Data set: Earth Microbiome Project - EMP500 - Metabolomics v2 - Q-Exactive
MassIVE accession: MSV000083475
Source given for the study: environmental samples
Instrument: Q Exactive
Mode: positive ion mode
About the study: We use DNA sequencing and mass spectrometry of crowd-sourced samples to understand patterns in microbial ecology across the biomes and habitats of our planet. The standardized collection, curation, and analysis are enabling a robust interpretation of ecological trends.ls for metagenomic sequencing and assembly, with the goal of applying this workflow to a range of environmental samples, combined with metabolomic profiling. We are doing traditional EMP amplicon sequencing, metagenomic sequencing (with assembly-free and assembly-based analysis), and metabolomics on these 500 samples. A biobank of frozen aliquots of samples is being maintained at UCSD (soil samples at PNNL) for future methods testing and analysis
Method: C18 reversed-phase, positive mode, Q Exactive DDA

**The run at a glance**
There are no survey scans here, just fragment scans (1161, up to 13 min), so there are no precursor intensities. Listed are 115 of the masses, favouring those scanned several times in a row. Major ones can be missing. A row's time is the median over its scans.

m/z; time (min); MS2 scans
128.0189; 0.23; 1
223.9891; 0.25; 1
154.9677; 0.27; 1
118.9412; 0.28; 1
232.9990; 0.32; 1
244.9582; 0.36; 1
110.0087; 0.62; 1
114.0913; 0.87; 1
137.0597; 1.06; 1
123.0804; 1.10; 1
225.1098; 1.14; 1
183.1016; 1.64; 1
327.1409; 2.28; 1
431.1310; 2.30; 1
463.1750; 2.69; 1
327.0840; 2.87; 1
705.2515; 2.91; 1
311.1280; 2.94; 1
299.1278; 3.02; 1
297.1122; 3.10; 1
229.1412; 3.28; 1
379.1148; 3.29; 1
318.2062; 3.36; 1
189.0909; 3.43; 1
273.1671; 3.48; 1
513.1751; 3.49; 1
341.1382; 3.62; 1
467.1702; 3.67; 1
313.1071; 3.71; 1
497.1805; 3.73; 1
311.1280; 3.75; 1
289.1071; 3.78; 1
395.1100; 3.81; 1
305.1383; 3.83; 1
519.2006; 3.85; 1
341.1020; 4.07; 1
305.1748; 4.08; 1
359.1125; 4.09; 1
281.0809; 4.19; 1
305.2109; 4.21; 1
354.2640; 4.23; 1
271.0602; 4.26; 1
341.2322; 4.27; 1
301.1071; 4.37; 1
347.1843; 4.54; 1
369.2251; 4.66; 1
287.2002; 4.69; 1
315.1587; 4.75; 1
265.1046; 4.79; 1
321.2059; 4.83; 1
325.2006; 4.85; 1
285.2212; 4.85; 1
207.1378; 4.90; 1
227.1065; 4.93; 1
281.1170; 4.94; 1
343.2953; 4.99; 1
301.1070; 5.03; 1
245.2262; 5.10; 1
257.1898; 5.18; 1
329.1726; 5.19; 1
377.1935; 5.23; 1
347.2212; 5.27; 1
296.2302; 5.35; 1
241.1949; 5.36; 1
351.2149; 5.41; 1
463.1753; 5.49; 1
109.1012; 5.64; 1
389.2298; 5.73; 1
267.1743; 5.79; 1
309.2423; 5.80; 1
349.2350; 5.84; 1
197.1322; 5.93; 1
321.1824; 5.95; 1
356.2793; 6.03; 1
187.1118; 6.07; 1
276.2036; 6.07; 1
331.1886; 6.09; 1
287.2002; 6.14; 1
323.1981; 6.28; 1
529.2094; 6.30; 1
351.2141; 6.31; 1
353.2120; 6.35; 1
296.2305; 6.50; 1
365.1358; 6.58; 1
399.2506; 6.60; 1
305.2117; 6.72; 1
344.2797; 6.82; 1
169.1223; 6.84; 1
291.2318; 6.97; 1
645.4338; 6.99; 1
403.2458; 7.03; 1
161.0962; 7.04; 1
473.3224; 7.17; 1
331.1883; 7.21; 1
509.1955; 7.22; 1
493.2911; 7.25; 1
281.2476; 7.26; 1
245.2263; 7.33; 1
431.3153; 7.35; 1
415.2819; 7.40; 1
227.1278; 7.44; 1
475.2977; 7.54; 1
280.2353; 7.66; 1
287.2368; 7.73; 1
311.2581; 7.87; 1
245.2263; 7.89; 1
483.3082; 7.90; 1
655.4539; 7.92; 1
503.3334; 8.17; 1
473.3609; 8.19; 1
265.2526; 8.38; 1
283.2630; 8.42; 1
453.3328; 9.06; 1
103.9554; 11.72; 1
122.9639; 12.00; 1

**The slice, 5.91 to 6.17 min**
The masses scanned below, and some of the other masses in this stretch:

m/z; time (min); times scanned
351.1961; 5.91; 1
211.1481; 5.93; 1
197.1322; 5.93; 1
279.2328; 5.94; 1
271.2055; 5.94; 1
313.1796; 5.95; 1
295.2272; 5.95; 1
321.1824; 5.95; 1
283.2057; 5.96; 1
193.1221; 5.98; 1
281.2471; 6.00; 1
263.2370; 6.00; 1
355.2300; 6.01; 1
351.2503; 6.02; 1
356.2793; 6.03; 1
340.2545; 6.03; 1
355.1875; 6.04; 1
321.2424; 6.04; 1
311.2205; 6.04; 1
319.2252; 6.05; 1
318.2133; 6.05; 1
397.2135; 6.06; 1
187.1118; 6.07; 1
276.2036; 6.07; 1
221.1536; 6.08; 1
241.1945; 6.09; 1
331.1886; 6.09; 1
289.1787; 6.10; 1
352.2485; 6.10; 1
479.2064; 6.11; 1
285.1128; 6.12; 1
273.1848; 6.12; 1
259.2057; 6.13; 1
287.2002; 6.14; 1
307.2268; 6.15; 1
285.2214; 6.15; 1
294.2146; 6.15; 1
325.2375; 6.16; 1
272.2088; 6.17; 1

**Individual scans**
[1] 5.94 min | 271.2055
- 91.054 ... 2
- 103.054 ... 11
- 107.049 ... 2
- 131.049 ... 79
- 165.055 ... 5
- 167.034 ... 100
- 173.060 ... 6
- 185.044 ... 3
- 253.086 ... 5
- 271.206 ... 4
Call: Ion formula C19H27O+; adduct and structure open. A better scan would help confirm this.

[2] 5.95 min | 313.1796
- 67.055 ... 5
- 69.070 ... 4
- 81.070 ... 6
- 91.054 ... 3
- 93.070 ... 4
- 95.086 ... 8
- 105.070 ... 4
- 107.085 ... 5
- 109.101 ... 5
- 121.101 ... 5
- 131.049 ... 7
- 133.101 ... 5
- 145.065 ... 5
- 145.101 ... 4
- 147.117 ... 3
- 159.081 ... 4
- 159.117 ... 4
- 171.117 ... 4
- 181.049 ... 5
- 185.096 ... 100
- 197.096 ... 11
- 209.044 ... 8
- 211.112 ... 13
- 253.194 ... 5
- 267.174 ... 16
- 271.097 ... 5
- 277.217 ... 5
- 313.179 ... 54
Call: Ion formula C20H25O3+; adduct and structure open. Confidence 1.00.
Peak assignments:
  313.179 C20H25O3+ (precursor)
  267.174 C19H23O+ (CH2O2 lost)
  211.112 C15H15O+
  197.096 C14H13O+
  185.096 C13H13O+
  159.081 C11H11O+
  145.101 C11H13+
  145.065 C10H9O+
  133.101 C10H13+
  131.049 C9H7O+
  109.101 C8H13+
  107.085 C8H11+
  95.086 C7H11+
  93.070 C7H9+
  81.070 C6H9+
  69.070 C5H9+
  67.055 C5H7+

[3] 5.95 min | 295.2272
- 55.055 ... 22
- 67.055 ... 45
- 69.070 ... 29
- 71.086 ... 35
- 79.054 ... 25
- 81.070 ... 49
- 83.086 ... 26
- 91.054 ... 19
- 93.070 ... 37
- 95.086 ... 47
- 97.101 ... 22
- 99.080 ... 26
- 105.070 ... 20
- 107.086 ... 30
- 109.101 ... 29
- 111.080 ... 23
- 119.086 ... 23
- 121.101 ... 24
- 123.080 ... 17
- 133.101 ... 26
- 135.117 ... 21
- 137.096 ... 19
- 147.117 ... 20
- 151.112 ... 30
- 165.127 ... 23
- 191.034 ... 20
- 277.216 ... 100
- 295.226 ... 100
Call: Ion formula C18H31O3+; adduct and structure open. Confidence 1.00.
Peak assignments:
  295.226 C18H31O3+ (precursor)
  277.216 C18H29O2+ (H2O lost)
  165.127 C11H17O+
  151.112 C10H15O+
  147.117 C11H15+
  137.096 C9H13O+
  135.117 C10H15+
  133.101 C10H13+
  123.080 C8H11O+
  119.086 C9H11+
  111.080 C7H11O+
  109.101 C8H13+
  107.086 C8H11+
  105.070 C8H9+
  99.080 C6H11O+
  97.101 C7H13+
  95.086 C7H11+
  93.070 C7H9+
  91.054 C7H7+
  83.086 C6H11+
  81.070 C6H9+
  79.054 C6H7+
  71.086 C5H11+
  69.070 C5H9+
  67.055 C5H7+
  55.055 C4H7+

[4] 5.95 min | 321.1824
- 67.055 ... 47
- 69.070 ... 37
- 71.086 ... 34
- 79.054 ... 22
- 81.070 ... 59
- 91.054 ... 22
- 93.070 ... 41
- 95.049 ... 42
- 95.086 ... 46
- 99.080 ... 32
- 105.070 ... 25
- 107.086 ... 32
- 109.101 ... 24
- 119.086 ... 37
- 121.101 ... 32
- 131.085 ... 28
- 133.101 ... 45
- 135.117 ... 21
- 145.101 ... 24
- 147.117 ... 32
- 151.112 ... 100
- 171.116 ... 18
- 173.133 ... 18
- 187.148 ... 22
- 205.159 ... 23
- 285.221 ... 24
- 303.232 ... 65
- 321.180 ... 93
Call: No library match. No formula scored well. Fragments with one fitting formula: 173.133 C13H17+, 171.116 C13H15+, 151.112 C10H15O+, 147.117 C11H15+, 145.101 C11H13+, 135.117 C10H15+, 133.101 C10H13+, 131.085 C10H11+, 119.086 C9H11+, 109.101 C8H13+, 107.086 C8H11+, 105.070 C8H9+, 99.080 C6H11O+, 95.086 C7H11+, 95.049 C6H7O+, 93.070 C7H9+, 91.054 C7H7+, 81.070 C6H9+, 79.054 C6H7+, 71.086 C5H11+, 69.070 C5H9+, 67.055 C5H7+. Commonly read as 91.054 (benzyl or tropylium), though other structures fit.

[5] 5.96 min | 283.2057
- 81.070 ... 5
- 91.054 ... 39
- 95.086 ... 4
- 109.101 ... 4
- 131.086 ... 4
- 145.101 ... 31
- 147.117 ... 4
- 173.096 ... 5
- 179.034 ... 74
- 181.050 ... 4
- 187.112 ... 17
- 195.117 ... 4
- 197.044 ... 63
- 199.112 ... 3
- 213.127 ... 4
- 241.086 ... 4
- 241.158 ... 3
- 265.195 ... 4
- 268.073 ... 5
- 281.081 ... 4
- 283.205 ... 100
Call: C20H27O+; most likely C20H26O as [M+H]+. No structure assigned.

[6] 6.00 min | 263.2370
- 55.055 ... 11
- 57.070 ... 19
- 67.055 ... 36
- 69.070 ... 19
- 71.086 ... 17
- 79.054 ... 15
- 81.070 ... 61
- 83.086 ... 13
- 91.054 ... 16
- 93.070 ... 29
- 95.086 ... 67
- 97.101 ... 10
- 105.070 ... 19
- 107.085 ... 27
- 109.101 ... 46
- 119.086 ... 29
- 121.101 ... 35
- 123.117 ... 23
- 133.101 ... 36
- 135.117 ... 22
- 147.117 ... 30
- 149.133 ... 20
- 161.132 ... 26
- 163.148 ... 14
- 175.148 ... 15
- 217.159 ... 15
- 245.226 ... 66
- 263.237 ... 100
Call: Ion formula C18H31O+; adduct and structure open. Confidence 1.00.
Peak assignments:
  263.237 C18H31O+ (precursor)
  245.226 C18H29+ (H2O lost)
  175.148 C13H19+ (C5H12O lost)
  163.148 C12H19+
  161.132 C12H17+
  149.133 C11H17+
  147.117 C11H15+
  135.117 C10H15+
  133.101 C10H13+
  123.117 C9H15+
  119.086 C9H11+
  109.101 C8H13+
  107.085 C8H11+
  105.070 C8H9+
  97.101 C7H13+
  95.086 C7H11+
  93.070 C7H9+
  91.054 C7H7+
  83.086 C6H11+
  81.070 C6H9+
  79.054 C6H7+
  71.086 C5H11+
  69.070 C5H9+
  67.055 C5H7+
  57.070 C4H9+
  55.055 C4H7+

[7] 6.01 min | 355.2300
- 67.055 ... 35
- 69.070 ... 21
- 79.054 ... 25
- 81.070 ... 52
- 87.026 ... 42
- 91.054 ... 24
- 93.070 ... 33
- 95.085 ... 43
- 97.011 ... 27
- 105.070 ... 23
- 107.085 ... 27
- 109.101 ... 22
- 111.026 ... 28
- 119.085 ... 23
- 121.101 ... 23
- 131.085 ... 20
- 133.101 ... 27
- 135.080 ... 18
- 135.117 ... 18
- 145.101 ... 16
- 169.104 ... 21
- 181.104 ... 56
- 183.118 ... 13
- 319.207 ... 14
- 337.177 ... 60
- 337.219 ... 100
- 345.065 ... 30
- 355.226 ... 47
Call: Ion formula C20H35O3S+; adduct and structure open. Confidence 0.90.
Peak assignments:
  355.226 C20H35O3S+ (precursor)
  337.219 C20H33O2S+ (H2O lost)
  181.104 C11H17S+
  169.104 C10H17S+
  145.101 C11H13+
  135.117 C10H15+
  135.080 C9H11O+
  133.101 C10H13+
  131.085 C10H11+
  119.085 C9H11+
  111.026 C6H7S+
  109.101 C8H13+
  107.085 C8H11+
  105.070 C8H9+
  97.011 C5H5S+
  95.085 C7H11+
  93.070 C7H9+
  91.054 C7H7+
  87.026 C4H7S+
  81.070 C6H9+
  79.054 C6H7+
  69.070 C5H9+
  67.055 C5H7+

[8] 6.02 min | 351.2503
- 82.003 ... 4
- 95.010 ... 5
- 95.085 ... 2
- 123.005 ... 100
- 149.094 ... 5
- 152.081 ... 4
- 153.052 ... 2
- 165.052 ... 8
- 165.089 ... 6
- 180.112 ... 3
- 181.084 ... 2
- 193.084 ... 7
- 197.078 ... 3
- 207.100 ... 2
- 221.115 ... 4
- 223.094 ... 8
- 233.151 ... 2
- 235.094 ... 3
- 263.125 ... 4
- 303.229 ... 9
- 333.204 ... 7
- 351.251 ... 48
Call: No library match. Tentative formulas, best first: C19H36NaO4+, score 0.09.

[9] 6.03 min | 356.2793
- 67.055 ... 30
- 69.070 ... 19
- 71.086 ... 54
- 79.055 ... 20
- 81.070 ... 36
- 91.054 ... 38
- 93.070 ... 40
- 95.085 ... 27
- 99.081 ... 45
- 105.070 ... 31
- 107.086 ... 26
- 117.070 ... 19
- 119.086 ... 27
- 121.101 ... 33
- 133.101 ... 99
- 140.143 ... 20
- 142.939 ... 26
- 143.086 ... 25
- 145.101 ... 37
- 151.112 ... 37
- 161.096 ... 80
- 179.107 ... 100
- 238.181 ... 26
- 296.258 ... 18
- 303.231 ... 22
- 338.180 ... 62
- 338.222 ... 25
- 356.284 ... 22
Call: Best ion formula, uncertain: C20H38NO4+. Confidence 0.86.
Peak assignments:
  303.231 C20H31O2+ (2 H2O + NH3 lost)
  296.258 C18H34NO2+ (C2H4O2 lost)
  238.181 C14H24NO2+
  179.107 C11H15O2+
  161.096 C11H13O+
  151.112 C10H15O+
  145.101 C11H13+
  143.086 C11H11+
  140.143 C9H18N+
  133.101 C10H13+
  119.086 C9H11+
  117.070 C9H9+
  107.086 C8H11+
  105.070 C8H9+
  99.081 C6H11O+
  95.085 C7H11+
  93.070 C7H9+
  91.054 C7H7+
  81.070 C6H9+
  79.055 C6H7+
  71.086 C5H11+
  69.070 C5H9+
  67.055 C5H7+

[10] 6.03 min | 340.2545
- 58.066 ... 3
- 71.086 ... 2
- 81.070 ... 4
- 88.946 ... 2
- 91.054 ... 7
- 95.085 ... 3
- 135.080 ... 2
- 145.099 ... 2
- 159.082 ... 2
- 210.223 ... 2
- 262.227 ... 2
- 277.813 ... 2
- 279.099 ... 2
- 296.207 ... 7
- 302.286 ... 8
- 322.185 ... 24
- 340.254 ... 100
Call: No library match. No formula scored well. Fragments with one fitting formula: 135.080 C9H11O+, 95.085 C7H11+, 91.054 C7H7+, 81.070 C6H9+, 71.086 C5H11+. Commonly read as 91.054 (benzyl or tropylium), though other structures fit.

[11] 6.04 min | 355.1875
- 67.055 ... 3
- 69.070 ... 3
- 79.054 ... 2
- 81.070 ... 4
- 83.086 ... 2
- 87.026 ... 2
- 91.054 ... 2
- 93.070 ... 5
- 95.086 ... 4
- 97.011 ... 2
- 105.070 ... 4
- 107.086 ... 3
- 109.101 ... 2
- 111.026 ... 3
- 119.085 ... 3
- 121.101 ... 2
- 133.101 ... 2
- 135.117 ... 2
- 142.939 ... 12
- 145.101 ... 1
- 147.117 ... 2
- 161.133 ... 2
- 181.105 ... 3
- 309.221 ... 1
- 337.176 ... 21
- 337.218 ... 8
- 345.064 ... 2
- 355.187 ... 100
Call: C20H28NaO4+; most likely C20H28O4 as [M+Na]+. No structure assigned. Confidence 0.73.
Peak assignments:
  355.187 C20H28NaO4+ (precursor)
  337.176 C20H26NaO3+ (H2O lost)
  161.133 C12H17+
  147.117 C11H15+
  145.101 C11H13+
  135.117 C10H15+
  133.101 C10H13+
  119.085 C9H11+
  109.101 C8H13+
  107.086 C8H11+
  105.070 C8H9+
  95.086 C7H11+
  93.070 C7H9+
  91.054 C7H7+
  83.086 C6H11+
  81.070 C6H9+
  79.054 C6H7+
  69.070 C5H9+
  67.055 C5H7+

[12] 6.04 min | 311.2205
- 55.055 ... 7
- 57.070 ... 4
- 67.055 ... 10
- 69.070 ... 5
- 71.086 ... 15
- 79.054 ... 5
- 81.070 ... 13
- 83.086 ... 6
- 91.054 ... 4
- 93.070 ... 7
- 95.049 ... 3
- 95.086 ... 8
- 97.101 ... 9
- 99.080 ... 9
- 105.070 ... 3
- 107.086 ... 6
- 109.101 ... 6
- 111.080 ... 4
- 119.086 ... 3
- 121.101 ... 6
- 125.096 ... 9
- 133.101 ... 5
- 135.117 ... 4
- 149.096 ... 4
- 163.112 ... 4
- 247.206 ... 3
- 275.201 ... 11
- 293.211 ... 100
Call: Ion formula C18H31O4+; adduct and structure open. Confidence 1.00.
Peak assignments:
  293.211 C18H29O3+ (H2O lost)
  275.201 C18H27O2+ (2 H2O lost)
  163.112 C11H15O+
  135.117 C10H15+
  133.101 C10H13+
  125.096 C8H13O+
  109.101 C8H13+
  107.086 C8H11+
  99.080 C6H11O+
  97.101 C7H13+
  95.086 C7H11+
  93.070 C7H9+
  83.086 C6H11+
  81.070 C6H9+
  79.054 C6H7+
  71.086 C5H11+
  69.070 C5H9+
  67.055 C5H7+
  55.055 C4H7+

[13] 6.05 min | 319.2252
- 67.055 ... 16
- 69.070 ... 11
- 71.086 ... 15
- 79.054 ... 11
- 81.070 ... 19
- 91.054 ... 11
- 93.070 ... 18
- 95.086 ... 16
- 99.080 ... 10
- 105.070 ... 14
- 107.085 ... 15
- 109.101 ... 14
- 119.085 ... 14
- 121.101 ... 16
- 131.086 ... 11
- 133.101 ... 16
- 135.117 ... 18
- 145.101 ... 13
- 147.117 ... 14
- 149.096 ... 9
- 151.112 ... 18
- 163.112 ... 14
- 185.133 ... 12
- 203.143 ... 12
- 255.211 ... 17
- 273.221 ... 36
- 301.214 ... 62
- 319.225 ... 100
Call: Best ion formula, uncertain: C18H32NaO3+. Another ion of the same compound would help confirm this. Confidence 0.82.
Peak assignments:
  319.225 C18H32NaO3+ (precursor)
  301.214 C18H30NaO2+ (H2O lost)
  163.112 C11H15O+
  151.112 C10H15O+
  149.096 C10H13O+
  147.117 C11H15+
  145.101 C11H13+
  135.117 C10H15+
  133.101 C10H13+
  131.086 C10H11+
  119.085 C9H11+
  109.101 C8H13+
  107.085 C8H11+
  105.070 C8H9+
  99.080 C6H11O+
  95.086 C7H11+
  93.070 C7H9+
  91.054 C7H7+
  81.070 C6H9+
  79.054 C6H7+
  71.086 C5H11+
  69.070 C5H9+
  67.055 C5H7+

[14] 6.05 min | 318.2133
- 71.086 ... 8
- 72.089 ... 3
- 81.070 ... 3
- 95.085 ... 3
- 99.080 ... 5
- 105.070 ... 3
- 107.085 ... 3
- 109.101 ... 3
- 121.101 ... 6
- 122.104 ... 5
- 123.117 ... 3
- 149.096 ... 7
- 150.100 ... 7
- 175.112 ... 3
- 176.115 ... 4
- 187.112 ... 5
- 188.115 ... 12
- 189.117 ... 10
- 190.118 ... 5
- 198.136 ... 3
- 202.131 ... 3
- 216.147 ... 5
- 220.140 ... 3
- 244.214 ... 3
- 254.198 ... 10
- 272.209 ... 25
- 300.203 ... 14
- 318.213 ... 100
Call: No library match. No formula scored well. Neutral losses: H2O to 300.203, CH2O2 to 272.209, C2H2O3 to 244.214. Fragments with one fitting formula: 149.096 C10H13O+, 123.117 C9H15+, 109.101 C8H13+, 107.085 C8H11+, 105.070 C8H9+, 99.080 C6H11O+, 95.085 C7H11+, 81.070 C6H9+, 71.086 C5H11+.

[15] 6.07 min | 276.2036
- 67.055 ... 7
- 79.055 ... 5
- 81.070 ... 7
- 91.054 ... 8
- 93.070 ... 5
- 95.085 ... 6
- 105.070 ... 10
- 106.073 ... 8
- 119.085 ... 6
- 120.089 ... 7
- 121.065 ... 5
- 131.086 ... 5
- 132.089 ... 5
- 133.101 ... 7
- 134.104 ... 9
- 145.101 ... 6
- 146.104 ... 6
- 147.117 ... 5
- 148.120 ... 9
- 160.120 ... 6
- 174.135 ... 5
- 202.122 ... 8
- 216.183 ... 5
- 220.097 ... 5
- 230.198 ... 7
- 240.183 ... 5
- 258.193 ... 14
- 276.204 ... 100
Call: Best ion formula, uncertain: C18H27O2+. What was isolated is the M+1 isotope of that ion.

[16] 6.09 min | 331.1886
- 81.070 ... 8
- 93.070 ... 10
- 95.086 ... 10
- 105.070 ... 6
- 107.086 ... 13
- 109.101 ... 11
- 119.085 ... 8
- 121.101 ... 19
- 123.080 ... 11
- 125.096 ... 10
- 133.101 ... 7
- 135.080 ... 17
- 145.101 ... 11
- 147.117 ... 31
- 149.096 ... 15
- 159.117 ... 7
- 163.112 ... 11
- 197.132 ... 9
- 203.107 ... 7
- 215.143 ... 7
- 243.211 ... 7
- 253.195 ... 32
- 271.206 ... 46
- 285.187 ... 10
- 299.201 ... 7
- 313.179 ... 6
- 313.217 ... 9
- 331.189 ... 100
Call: Best ion formula, uncertain: C18H28NaO4+. A better scan would help confirm this. Confidence 0.64.
Possible structures for C18H28O4 [M+Na]+ (probability):
  5-O-Methylembelin, CCCCCCCCCCCC1=C(O)C(=O)C=C(OC)C1=O (12%)
  something else (88%)
Peak assignments:
  331.189 C18H28NaO4+ (precursor)
  215.143 C15H19O+
  203.107 C13H15O2+
  197.132 C15H17+
  163.112 C11H15O+
  159.117 C12H15+
  149.096 C10H13O+
  147.117 C11H15+
  145.101 C11H13+
  135.080 C9H11O+
  133.101 C10H13+
  125.096 C8H13O+
  123.080 C8H11O+
  119.085 C9H11+
  109.101 C8H13+
  107.086 C8H11+
  105.070 C8H9+
  95.086 C7H11+
  93.070 C7H9+
  81.070 C6H9+

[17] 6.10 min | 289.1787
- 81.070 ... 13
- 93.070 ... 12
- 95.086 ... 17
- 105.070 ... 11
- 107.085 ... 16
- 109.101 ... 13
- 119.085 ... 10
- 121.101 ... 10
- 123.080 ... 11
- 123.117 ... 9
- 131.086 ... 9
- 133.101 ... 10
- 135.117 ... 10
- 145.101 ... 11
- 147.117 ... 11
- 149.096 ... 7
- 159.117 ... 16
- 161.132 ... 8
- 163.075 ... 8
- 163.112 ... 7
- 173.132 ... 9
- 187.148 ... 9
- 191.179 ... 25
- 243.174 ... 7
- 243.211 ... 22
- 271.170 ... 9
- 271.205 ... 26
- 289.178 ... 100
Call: Best ion formula, uncertain: C18H25O3+. A better scan would help confirm this. Confidence 0.88.
Peak assignments:
  289.178 C18H25O3+ (precursor)
  271.170 C18H23O2+ (H2O lost)
  243.174 C17H23O+ (CH2O2 lost)
  191.179 C14H23+ (C4H2O3 lost)
  187.148 C14H19+
  173.132 C13H17+
  163.112 C11H15O+
  163.075 C10H11O2+
  161.132 C12H17+
  159.117 C12H15+
  149.096 C10H13O+
  147.117 C11H15+
  145.101 C11H13+
  135.117 C10H15+
  133.101 C10H13+
  131.086 C10H11+
  123.117 C9H15+
  123.080 C8H11O+
  119.085 C9H11+
  109.101 C8H13+
  107.085 C8H11+
  105.070 C8H9+
  95.086 C7H11+
  93.070 C7H9+
  81.070 C6H9+

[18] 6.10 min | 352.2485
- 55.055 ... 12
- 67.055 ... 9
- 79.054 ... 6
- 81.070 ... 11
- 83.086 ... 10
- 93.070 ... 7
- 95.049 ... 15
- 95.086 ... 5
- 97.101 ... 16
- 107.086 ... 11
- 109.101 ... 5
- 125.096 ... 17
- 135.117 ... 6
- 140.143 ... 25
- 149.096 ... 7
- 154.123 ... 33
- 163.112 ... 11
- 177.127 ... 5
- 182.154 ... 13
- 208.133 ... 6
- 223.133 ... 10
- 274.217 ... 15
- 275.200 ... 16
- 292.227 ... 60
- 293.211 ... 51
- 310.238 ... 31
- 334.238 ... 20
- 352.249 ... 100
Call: Ion formula C20H34NO4+; adduct and structure open. Confidence 0.99.
Peak assignments:
  352.249 C20H34NO4+ (precursor)
  334.238 C20H32NO3+ (H2O lost)
  310.238 C18H32NO3+ (C2H2O lost)
  293.211 C18H29O3+ (C2H5NO lost)
  292.227 C18H30NO2+ (C2H4O2 lost)
  275.200 C18H27O2+ (C2H7NO2 lost)
  274.217 C18H28NO+ (C2H6O3 lost)
  223.133 C13H19O3+
  208.133 C12H18NO2+
  182.154 C11H20NO+
  177.127 C12H17O+
  163.112 C11H15O+
  154.123 C9H16NO+
  149.096 C10H13O+
  140.143 C9H18N+
  135.117 C10H15+
  125.096 C8H13O+
  109.101 C8H13+
  107.086 C8H11+
  97.101 C7H13+
  95.086 C7H11+
  95.049 C6H7O+
  93.070 C7H9+
  83.086 C6H11+
  81.070 C6H9+
  79.054 C6H7+
  67.055 C5H7+
  55.055 C4H7+

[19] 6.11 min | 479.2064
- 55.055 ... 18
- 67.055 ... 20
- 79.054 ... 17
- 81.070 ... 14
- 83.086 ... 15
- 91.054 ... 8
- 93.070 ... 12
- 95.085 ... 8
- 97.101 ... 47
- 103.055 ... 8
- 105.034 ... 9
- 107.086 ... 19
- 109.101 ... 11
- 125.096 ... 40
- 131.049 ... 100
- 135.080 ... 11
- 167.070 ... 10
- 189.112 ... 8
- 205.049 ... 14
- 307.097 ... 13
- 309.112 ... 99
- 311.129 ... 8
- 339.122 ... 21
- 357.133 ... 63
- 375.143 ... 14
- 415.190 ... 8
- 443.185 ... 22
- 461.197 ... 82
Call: Ion formula C28H31O7+; adduct and structure open. Confidence 0.96.
Peak assignments:
  461.197 C28H29O6+ (H2O lost)
  443.185 C28H27O5+ (2 H2O lost)
  415.190 C27H27O4+ (CH2O2 + H2O lost)
  375.143 C20H23O7+
  357.133 C20H21O6+
  339.122 C20H19O5+
  309.112 C19H17O4+
  307.097 C19H15O4+
  205.049 C11H9O4+
  189.112 C9H17O4+
  167.070 C9H11O3+
  135.080 C9H11O+
  131.049 C9H7O+
  125.096 C8H13O+
  109.101 C8H13+
  107.086 C8H11+
  105.034 C7H5O+
  103.055 C8H7+
  97.101 C7H13+
  95.085 C7H11+
  93.070 C7H9+
  91.054 C7H7+
  83.086 C6H11+
  81.070 C6H9+
  79.054 C6H7+
  67.055 C5H7+
  55.055 C4H7+

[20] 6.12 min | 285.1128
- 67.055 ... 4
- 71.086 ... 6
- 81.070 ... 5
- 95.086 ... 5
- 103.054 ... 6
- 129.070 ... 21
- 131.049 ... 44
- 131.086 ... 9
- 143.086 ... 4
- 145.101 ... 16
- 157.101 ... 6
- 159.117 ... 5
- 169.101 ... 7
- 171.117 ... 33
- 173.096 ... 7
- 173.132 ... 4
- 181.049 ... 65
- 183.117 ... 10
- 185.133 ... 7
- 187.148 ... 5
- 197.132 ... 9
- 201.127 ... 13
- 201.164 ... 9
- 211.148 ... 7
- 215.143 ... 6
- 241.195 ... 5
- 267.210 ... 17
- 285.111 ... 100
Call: C17H17O4+; most likely C17H16O4 as [M+H]+. No structure assigned. Confidence 0.98.
Peak assignments:
  285.111 C17H17O4+ (precursor)
  201.127 C14H17O+ (C3O3 lost)
  197.132 C15H17+ (C2O4 lost)
  185.133 C14H17+ (C3O4 lost)
  183.117 C14H15+
  181.049 C9H9O4+
  173.096 C12H13O+
  171.117 C13H15+
  169.101 C13H13+
  157.101 C12H13+
  145.101 C11H13+
  143.086 C11H11+
  131.086 C10H11+
  131.049 C9H7O+
  129.070 C10H9+
  103.054 C8H7+
  95.086 C7H11+
  81.070 C6H9+
  71.086 C5H11+
  67.055 C5H7+

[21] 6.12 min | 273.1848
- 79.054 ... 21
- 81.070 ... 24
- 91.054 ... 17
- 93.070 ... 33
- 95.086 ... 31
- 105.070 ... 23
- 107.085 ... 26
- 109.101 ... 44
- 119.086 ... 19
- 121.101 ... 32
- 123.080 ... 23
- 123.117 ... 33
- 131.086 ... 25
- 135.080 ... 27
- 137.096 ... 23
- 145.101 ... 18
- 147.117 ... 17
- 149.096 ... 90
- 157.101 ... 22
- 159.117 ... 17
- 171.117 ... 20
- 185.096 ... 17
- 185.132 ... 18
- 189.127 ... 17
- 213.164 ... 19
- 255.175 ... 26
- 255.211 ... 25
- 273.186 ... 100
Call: Ion formula C18H25O2+; adduct and structure open. Confidence 1.00.
Peak assignments:
  273.186 C18H25O2+ (precursor)
  255.175 C18H23O+ (H2O lost)
  213.164 C16H21+ (C2H4O2 lost)
  189.127 C13H17O+ (C5H8O lost)
  185.132 C14H17+ (C4H8O2 lost)
  185.096 C13H13O+ (C5H12O lost)
  171.117 C13H15+
  159.117 C12H15+
  157.101 C12H13+
  149.096 C10H13O+
  147.117 C11H15+
  145.101 C11H13+
  137.096 C9H13O+
  135.080 C9H11O+
  131.086 C10H11+
  123.117 C9H15+
  123.080 C8H11O+
  119.086 C9H11+
  109.101 C8H13+
  107.085 C8H11+
  105.070 C8H9+
  95.086 C7H11+
  93.070 C7H9+
  91.054 C7H7+
  81.070 C6H9+
  79.054 C6H7+

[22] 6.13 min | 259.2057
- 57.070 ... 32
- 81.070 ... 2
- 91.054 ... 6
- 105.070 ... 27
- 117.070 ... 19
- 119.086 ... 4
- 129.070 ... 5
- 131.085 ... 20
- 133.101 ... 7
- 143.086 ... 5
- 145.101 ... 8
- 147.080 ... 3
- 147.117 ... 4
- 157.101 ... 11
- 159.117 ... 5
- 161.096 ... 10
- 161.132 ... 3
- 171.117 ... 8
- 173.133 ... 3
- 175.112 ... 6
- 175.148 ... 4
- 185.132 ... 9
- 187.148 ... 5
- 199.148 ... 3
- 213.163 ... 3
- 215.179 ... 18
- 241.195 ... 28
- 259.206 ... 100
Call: Ion formula C18H27O+; adduct and structure open. Confidence 1.00.
Peak assignments:
  259.206 C18H27O+ (precursor)
  241.195 C18H25+ (H2O lost)
  215.179 C16H23+ (C2H4O lost)
  213.163 C16H21+ (C2H6O lost)
  199.148 C15H19+ (C3H8O lost)
  187.148 C14H19+ (C4H8O lost)
  185.132 C14H17+ (C4H10O lost)
  175.148 C13H19+ (C5H8O lost)
  175.112 C12H15O+ (C6H12 lost)
  173.133 C13H17+ (C5H10O lost)
  171.117 C13H15+ (C5H12O lost)
  161.132 C12H17+ (C6H10O lost)
  161.096 C11H13O+ (C7H14 lost)
  159.117 C12H15+
  157.101 C12H13+
  147.117 C11H15+
  147.080 C10H11O+
  145.101 C11H13+
  143.086 C11H11+
  133.101 C10H13+
  131.085 C10H11+
  129.070 C10H9+
  119.086 C9H11+
  117.070 C9H9+
  105.070 C8H9+
  91.054 C7H7+
  81.070 C6H9+
  57.070 C4H9+

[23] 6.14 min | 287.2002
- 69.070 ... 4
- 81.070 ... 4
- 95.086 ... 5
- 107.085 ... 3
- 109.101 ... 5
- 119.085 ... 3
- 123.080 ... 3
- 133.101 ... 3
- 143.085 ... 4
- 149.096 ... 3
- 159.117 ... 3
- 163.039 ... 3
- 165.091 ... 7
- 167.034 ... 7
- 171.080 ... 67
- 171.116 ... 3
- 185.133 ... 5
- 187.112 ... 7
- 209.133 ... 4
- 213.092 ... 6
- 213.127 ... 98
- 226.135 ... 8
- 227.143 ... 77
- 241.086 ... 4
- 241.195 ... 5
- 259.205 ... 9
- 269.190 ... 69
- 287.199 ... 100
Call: C19H27O2+; most likely C19H26O2 as [M+H]+. No structure assigned. Confidence 0.89.
Possible structures for C19H26O2 [M+H]+ (probability):
  19-Nor-4-hydroxyabieta-8,11,13-trien-7-one, CC(C)c1ccc2c(c1)C(=O)CC1C(C)(O)CCCC21C (16%)
  something else (84%)
Peak assignments:
  287.199 C19H27O2+ (precursor)
  269.190 C19H25O+ (H2O lost)
  259.205 C18H27O+ (CO lost)
  241.195 C18H25+ (CH2O2 lost)
  227.143 C16H19O+ (C3H8O lost)
  213.127 C15H17O+ (C4H10O lost)
  187.112 C13H15O+
  185.133 C14H17+
  171.080 C12H11O+
  165.091 C10H13O2+
  109.101 C8H13+
  95.086 C7H11+

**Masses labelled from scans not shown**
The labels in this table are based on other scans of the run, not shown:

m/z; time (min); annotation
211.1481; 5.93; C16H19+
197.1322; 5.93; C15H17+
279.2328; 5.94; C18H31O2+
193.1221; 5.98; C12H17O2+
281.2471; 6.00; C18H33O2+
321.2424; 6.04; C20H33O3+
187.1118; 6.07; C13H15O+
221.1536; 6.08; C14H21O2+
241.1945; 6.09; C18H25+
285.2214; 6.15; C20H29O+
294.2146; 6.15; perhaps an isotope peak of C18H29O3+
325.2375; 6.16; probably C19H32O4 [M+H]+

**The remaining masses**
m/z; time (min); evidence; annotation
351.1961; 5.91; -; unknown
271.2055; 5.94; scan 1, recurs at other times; probably C19H27O+ (perhaps background, or a peak's tail)
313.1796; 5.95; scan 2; C20H25O3+
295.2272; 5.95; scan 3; C18H31O3+
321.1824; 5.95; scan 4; unknown
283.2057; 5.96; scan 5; probably C20H26O [M+H]+
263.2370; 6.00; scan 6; C18H31O+
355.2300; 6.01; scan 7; C20H35O3S+
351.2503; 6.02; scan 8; unknown
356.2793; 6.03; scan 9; tentatively C20H38NO4+
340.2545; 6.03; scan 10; unknown
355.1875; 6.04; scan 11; probably C20H28O4 [M+Na]+
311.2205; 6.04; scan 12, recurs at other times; C18H31O4+ (perhaps background, or a peak's tail)
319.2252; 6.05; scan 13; tentatively C18H32NaO3+
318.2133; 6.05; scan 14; unknown
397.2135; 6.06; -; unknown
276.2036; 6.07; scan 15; perhaps an isotope peak of C18H27O2+
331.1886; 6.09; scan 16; tentatively C18H28NaO4+
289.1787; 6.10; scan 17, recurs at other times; tentatively C18H25O3+ (perhaps background, or a peak's tail)
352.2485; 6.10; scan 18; C20H34NO4+
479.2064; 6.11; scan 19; C28H31O7+
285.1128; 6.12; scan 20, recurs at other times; probably C17H16O4 [M+H]+ (perhaps background, or a peak's tail)
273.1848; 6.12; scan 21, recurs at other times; C18H25O2+ (perhaps background, or a peak's tail)
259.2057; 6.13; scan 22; C18H27O+
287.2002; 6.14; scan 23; probably C19H26O2 [M+H]+
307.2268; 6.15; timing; probably [M+H-H2O]+ of the molecule that gives 325.2375 (C19H32O4)
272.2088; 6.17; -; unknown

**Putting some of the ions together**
- At 6.16 min, 2 masses probably come from one molecule, C19H32O4: 325.2375 [M+H]+ and 307.2268 [M+H-H2O]+.